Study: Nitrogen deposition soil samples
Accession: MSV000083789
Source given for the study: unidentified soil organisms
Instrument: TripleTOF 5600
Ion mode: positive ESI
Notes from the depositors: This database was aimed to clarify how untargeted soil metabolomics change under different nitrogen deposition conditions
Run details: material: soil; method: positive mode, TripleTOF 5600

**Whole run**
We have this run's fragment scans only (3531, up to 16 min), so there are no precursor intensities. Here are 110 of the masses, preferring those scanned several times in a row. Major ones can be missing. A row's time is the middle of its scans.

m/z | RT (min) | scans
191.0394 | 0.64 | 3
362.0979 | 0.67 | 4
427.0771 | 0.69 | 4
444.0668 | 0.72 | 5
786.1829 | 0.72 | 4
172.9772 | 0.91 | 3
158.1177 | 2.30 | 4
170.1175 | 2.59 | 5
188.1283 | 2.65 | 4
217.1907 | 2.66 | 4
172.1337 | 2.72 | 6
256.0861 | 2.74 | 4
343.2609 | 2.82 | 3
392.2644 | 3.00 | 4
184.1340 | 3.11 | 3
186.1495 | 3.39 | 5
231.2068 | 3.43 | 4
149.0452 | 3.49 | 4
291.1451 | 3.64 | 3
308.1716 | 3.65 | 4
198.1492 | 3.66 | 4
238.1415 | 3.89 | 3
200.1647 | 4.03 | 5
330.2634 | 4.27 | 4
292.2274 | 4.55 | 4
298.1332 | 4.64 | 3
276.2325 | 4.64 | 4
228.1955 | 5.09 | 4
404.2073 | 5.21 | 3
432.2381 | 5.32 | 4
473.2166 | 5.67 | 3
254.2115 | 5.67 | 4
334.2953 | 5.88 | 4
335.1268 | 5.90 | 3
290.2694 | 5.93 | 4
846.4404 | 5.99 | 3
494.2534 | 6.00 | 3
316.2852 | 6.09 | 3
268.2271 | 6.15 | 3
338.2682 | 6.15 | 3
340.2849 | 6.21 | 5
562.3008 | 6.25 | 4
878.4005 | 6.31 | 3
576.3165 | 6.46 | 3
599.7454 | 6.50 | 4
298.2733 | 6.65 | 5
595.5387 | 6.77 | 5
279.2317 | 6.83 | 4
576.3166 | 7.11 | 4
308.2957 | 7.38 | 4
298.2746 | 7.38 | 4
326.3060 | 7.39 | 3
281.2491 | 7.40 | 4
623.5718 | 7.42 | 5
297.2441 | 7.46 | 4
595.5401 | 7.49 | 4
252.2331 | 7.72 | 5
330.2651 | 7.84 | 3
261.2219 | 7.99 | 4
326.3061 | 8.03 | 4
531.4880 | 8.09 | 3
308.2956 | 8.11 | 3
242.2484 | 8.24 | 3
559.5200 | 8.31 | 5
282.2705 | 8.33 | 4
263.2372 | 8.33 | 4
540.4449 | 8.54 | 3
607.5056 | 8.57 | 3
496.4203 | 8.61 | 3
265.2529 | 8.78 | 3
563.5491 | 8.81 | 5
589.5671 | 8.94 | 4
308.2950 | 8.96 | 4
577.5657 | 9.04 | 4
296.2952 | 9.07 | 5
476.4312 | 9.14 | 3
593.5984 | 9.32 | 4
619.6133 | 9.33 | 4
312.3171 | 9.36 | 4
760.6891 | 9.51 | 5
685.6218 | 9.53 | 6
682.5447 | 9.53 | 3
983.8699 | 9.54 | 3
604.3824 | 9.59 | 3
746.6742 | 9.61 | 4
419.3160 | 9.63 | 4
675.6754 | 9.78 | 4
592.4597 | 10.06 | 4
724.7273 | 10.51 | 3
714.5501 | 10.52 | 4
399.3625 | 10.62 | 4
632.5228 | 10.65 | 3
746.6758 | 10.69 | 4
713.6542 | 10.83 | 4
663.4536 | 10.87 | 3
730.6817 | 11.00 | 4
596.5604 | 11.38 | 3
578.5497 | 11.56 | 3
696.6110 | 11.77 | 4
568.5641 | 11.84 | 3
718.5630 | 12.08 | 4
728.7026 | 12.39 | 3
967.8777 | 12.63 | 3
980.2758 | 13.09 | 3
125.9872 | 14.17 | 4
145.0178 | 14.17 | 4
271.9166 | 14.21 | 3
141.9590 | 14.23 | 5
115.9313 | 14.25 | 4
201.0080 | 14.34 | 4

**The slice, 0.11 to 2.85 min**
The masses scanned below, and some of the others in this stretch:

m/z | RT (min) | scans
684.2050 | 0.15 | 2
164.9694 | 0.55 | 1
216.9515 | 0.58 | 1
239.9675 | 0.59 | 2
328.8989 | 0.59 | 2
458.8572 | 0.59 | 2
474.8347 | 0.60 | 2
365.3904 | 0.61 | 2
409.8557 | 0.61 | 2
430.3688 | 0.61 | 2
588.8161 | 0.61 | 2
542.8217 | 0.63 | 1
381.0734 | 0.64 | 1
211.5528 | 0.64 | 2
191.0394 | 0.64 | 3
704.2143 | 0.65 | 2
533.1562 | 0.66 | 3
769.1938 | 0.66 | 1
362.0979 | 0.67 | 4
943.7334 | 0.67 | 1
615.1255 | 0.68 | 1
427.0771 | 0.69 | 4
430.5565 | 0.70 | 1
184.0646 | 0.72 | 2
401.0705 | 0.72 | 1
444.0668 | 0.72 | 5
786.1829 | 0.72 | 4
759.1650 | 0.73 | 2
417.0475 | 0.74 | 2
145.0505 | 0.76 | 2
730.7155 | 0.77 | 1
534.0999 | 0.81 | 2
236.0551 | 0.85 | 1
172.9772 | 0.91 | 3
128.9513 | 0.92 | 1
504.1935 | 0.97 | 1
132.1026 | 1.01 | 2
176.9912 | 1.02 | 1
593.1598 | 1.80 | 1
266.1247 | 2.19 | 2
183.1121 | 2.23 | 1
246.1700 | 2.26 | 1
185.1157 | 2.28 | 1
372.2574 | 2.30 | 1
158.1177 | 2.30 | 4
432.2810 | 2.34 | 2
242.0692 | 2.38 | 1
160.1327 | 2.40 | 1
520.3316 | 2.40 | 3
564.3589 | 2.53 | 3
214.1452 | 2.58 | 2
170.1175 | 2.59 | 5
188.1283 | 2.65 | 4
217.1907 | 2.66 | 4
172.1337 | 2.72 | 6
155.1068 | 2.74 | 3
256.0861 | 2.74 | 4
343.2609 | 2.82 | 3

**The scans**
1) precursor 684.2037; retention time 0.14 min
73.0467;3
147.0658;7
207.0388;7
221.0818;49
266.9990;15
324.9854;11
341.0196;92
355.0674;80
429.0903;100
Likely siloxane background ion. Estimated probability 0.95.

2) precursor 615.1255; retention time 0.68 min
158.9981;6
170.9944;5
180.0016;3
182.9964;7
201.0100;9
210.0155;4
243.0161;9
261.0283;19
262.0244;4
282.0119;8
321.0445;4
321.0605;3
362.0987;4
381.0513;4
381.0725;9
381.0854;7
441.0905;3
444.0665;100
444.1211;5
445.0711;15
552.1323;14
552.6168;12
Tentative composition C23H23F7N4O6P+.

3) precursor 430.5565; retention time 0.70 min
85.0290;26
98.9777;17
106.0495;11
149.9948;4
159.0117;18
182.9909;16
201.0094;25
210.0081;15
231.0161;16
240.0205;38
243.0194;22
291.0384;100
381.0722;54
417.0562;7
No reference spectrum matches. No confident formula. Small ions: 106.0495 C3H8NO3+, 85.0290 C4H5O2+.

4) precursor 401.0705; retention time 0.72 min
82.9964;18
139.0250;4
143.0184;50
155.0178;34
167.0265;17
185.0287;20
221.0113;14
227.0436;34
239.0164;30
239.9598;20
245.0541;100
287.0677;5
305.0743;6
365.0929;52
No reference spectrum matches. No confident formula. Losses from the precursor: HCl to 365.0929, C6H10O5 to 239.0164.

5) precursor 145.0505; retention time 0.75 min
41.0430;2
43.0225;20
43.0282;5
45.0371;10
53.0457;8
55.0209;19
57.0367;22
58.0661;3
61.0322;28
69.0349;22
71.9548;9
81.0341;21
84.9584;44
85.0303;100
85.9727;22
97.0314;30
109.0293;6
Tentative composition C6H9O4+. This scan alone may not settle the call. Some main peaks are unassigned, so the spectrum may be mixed.

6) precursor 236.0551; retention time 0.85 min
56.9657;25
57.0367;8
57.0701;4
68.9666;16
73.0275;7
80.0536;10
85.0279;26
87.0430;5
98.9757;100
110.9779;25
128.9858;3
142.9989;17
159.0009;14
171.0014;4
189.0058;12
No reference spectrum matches. No confident formula. Small ions: 142.9989 C5H3O5+, 87.0430 C4H7O2+, 73.0275 C3H5O2+.

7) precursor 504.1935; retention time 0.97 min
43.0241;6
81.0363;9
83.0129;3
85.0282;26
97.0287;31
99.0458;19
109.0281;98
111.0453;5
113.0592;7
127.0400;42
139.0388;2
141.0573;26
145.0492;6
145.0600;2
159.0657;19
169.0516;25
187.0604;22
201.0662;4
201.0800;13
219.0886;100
Ion formula C18H34NO15+; adduct and structure open. Estimated probability 0.99.
Peak formulas, by exact mass:
- 85.0282: C4H5O2+
- 97.0287: C5H5O2+
- 109.0281: C6H5O2+
- 111.0453: C6H7O2+
- 113.0592: C6H9O2+
- 127.0400: C6H7O3+
- 145.0492: C6H9O4+
- 159.0657: C7H11O4+
- 169.0516: C11H7NO+•
- 187.0604: C8H11O5+
- 201.0800: C12H11NO2+•
- 219.0886: C9H15O6+

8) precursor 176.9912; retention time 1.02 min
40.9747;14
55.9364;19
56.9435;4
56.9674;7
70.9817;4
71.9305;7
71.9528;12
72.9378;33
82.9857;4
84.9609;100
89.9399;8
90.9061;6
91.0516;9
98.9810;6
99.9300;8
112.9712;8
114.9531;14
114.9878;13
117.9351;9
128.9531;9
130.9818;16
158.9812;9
Likely inorganic or metal-containing ion. Estimated probability 0.80.

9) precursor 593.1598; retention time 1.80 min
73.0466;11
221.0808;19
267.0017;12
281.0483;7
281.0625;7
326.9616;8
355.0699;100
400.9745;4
Likely siloxane background ion. Estimated probability 0.95.

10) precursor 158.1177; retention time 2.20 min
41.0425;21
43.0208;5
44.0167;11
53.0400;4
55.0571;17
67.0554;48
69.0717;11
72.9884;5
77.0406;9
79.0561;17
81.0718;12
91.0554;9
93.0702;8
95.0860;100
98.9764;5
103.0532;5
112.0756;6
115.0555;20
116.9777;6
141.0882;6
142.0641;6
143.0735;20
Ion formula C8H16NO2+; adduct and structure open. Estimated probability 0.97. Class: Carboxylic acids and derivatives. This scan alone may not settle the call.
Peak formulas, by exact mass:
- 67.0554: C5H7+ (C3H9NO2 lost)
- 91.0554: C7H7+
- 93.0702: C7H9+
- 95.0860: C7H11+ (CH5NO2 lost)
- 112.0756: C6H10NO+ (C2H6O lost)

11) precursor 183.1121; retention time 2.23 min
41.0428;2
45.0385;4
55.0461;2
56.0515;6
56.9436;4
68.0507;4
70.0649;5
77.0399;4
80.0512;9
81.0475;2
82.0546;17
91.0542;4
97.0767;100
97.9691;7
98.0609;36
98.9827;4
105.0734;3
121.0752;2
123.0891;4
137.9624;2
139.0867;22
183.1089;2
Ion formula C9H15N2O2+; adduct and structure open. Estimated probability 0.99.
Peak formulas, by exact mass:
- 68.0507: C4H6N+
- 70.0649: C4H8N+
- 77.0399: C6H5+
- 97.0767: C5H9N2+ (C4H6O2 lost)
- 98.0609: C5H8NO+ (C4H7NO lost)
- 139.0867: C7H11N2O+ (C2H4O lost)

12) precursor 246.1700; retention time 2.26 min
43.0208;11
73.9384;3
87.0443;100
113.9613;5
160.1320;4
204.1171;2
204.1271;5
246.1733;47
Ion formula C12H24NO4+; adduct and structure open. Estimated probability 0.98.
Peak formulas, by exact mass:
- 87.0443: C4H7O2+
- 246.1733: C12H24NO4+ (precursor)

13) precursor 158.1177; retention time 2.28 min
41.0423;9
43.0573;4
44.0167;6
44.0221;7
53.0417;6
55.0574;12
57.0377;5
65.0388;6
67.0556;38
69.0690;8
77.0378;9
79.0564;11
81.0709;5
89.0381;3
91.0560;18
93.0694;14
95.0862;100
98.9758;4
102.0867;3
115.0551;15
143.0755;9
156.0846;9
Ion formula C8H16NO2+; adduct and structure open. Estimated probability 1.00. Class: Oxanes.
Peak formulas, by exact mass:
- 65.0388: C5H5+
- 67.0556: C5H7+ (C3H9NO2 lost)
- 69.0690: C5H9+ (C3H7NO2 lost)
- 77.0378: C6H5+
- 81.0709: C6H9+ (C2H7NO2 lost)
- 93.0694: C7H9+
- 95.0862: C7H11+ (CH5NO2 lost)

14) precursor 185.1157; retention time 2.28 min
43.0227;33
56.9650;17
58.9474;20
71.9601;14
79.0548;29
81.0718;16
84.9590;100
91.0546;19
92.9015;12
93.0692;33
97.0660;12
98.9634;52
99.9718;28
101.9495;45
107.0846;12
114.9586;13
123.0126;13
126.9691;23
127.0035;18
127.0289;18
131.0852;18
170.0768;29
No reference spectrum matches. No confident formula. Losses from the precursor: 3 H2O to 131.0852.

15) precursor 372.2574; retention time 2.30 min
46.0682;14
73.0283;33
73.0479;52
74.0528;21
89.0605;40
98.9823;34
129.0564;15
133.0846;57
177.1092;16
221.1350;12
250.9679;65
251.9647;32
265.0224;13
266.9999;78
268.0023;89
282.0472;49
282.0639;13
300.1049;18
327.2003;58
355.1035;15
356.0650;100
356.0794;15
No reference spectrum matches. No confident formula. Losses from the precursor: C2H7N to 327.2003. Small ions: 89.0605 C4H9O2+, 73.0283 C3H5O2+.

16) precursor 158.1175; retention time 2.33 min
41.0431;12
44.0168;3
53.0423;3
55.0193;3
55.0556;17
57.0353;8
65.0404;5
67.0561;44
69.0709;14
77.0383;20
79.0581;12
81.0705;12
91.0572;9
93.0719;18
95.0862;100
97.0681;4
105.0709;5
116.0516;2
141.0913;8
Ion formula C8H16NO2+; adduct and structure open. Estimated probability 1.00. Class: Oxanes.
Peak formulas, by exact mass:
- 55.0556: C4H7+
- 69.0709: C5H9+ (C3H7NO2 lost)
- 77.0383: C6H5+
- 81.0705: C6H9+ (C2H7NO2 lost)
- 95.0862: C7H11+ (CH5NO2 lost)
- 105.0709: C8H9+ (2 H2O + NH3 lost)
- 141.0913: C8H13O2+ (NH3 lost)

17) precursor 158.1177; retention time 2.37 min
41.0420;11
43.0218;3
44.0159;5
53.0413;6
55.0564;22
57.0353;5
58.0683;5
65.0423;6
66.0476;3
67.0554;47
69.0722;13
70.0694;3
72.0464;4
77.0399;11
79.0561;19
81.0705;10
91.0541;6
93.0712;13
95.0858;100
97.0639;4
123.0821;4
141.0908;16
Ion formula C8H16NO2+; adduct and structure open. Estimated probability 1.00.
Peak formulas, by exact mass:
- 67.0554: C5H7+ (C3H9NO2 lost)
- 77.0399: C6H5+
- 81.0705: C6H9+ (C2H7NO2 lost)
- 91.0541: C7H7+
- 93.0712: C7H9+
- 95.0858: C7H11+ (CH5NO2 lost)
- 97.0639: C6H9O+ (C2H7NO lost)
- 141.0908: C8H13O2+ (NH3 lost)

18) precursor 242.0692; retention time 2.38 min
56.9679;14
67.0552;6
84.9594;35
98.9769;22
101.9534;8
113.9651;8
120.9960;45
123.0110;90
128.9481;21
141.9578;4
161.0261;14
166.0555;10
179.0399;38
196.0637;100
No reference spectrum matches. Formula candidates: C7H16NO6S+ 0.38. Losses from the precursor: CH2O2 to 196.0637. Small ions: 67.0552 C5H7+.

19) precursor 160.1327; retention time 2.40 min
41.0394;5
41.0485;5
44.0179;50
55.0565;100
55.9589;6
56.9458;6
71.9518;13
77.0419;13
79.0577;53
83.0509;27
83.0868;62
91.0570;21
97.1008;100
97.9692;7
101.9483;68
Ion formula C8H18NO2+; adduct and structure open. Some main peaks are unassigned, so the spectrum may be mixed.

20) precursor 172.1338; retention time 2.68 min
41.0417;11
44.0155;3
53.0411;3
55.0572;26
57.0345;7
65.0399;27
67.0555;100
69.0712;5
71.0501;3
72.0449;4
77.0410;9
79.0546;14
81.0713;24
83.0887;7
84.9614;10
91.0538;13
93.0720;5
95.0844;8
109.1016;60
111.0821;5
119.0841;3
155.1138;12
Ion formula C9H18NO2+; adduct and structure open. Estimated probability 1.00.
Peak formulas, by exact mass:
- 57.0345: C3H5O+
- 65.0399: C5H5+
- 67.0555: C5H7+
- 69.0712: C5H9+
- 79.0546: C6H7+
- 81.0713: C6H9+ (C3H9NO2 lost)
- 91.0538: C7H7+
- 109.1016: C8H13+ (CH5NO2 lost)

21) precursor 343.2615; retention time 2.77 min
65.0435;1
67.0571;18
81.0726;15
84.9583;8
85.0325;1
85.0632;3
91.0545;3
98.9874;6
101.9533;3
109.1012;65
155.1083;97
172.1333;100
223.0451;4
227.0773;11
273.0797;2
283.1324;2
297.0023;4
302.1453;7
The ion at 172.1333 would be the monomer if this is a proton-bound dimer. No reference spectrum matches. Formula candidates: C18H35N2O4+ 0.12. Small ions: 155.1083 C9H15O2+, 109.1012 C8H13+.

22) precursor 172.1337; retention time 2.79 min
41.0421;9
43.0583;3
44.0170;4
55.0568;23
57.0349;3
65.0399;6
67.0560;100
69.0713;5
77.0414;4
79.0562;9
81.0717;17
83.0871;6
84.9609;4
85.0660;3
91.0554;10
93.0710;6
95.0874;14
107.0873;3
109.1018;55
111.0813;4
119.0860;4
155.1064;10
Ion formula C9H18NO2+; adduct and structure open. This scan alone may not settle the call. Some main peaks are unassigned, so the spectrum may be mixed.

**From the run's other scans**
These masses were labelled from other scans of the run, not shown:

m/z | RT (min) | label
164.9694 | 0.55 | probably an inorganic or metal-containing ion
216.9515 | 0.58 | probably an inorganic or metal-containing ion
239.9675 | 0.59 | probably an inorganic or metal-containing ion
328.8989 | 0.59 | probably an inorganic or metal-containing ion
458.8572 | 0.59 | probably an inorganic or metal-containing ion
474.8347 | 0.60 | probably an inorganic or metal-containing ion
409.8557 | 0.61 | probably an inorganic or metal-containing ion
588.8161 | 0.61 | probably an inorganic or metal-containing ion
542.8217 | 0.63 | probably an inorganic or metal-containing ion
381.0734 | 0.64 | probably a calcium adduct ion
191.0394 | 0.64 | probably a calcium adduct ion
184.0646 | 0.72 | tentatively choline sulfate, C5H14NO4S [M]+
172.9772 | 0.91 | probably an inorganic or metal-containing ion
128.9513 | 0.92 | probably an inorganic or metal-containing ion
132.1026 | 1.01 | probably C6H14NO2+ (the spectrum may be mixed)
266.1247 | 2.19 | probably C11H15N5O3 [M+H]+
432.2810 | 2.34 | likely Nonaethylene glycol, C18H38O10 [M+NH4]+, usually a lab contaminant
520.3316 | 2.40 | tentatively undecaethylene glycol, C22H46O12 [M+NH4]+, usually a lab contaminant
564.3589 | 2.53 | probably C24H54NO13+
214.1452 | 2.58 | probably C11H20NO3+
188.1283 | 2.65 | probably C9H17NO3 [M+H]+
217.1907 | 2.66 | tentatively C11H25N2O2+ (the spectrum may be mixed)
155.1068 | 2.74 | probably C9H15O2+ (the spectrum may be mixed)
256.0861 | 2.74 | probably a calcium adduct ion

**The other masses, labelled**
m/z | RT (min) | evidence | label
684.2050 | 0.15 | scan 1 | probably a siloxane background ion
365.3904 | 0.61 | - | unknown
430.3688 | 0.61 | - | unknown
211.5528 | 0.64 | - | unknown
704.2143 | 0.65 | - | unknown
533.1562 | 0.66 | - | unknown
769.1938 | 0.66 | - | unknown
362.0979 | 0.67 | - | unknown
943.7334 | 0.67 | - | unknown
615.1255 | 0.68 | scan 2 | tentatively C23H23F7N4O6P+
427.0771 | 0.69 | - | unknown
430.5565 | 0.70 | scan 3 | unknown
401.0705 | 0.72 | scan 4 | unknown
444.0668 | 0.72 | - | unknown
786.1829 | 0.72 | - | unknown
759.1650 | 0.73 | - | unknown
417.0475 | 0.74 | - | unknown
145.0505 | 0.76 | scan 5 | tentatively C6H9O4+ (the spectrum may be mixed)
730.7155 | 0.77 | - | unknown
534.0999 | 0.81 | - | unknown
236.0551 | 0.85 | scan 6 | unknown
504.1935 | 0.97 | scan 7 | C18H34NO15+
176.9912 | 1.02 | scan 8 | probably an inorganic or metal-containing ion
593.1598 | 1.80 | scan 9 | probably a siloxane background ion
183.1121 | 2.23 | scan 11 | C9H15N2O2+
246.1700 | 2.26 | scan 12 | C12H24NO4+
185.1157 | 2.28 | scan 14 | unknown
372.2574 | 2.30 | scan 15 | unknown
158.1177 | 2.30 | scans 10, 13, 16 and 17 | probably C8H16NO2+
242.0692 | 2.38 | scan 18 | unknown
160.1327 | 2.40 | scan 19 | probably C8H18NO2+ (the spectrum may be mixed)
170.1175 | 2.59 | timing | probably [M+H-H2O]+ of the molecule that gives 188.1283 (C9H17NO3)
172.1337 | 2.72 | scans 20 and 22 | C9H18NO2+
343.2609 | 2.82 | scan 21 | unknown

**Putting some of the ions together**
- At 2.65 min, 2 masses probably come from one molecule, C9H17NO3: 188.1283 [M+H]+ and 170.1175 [M+H-H2O]+.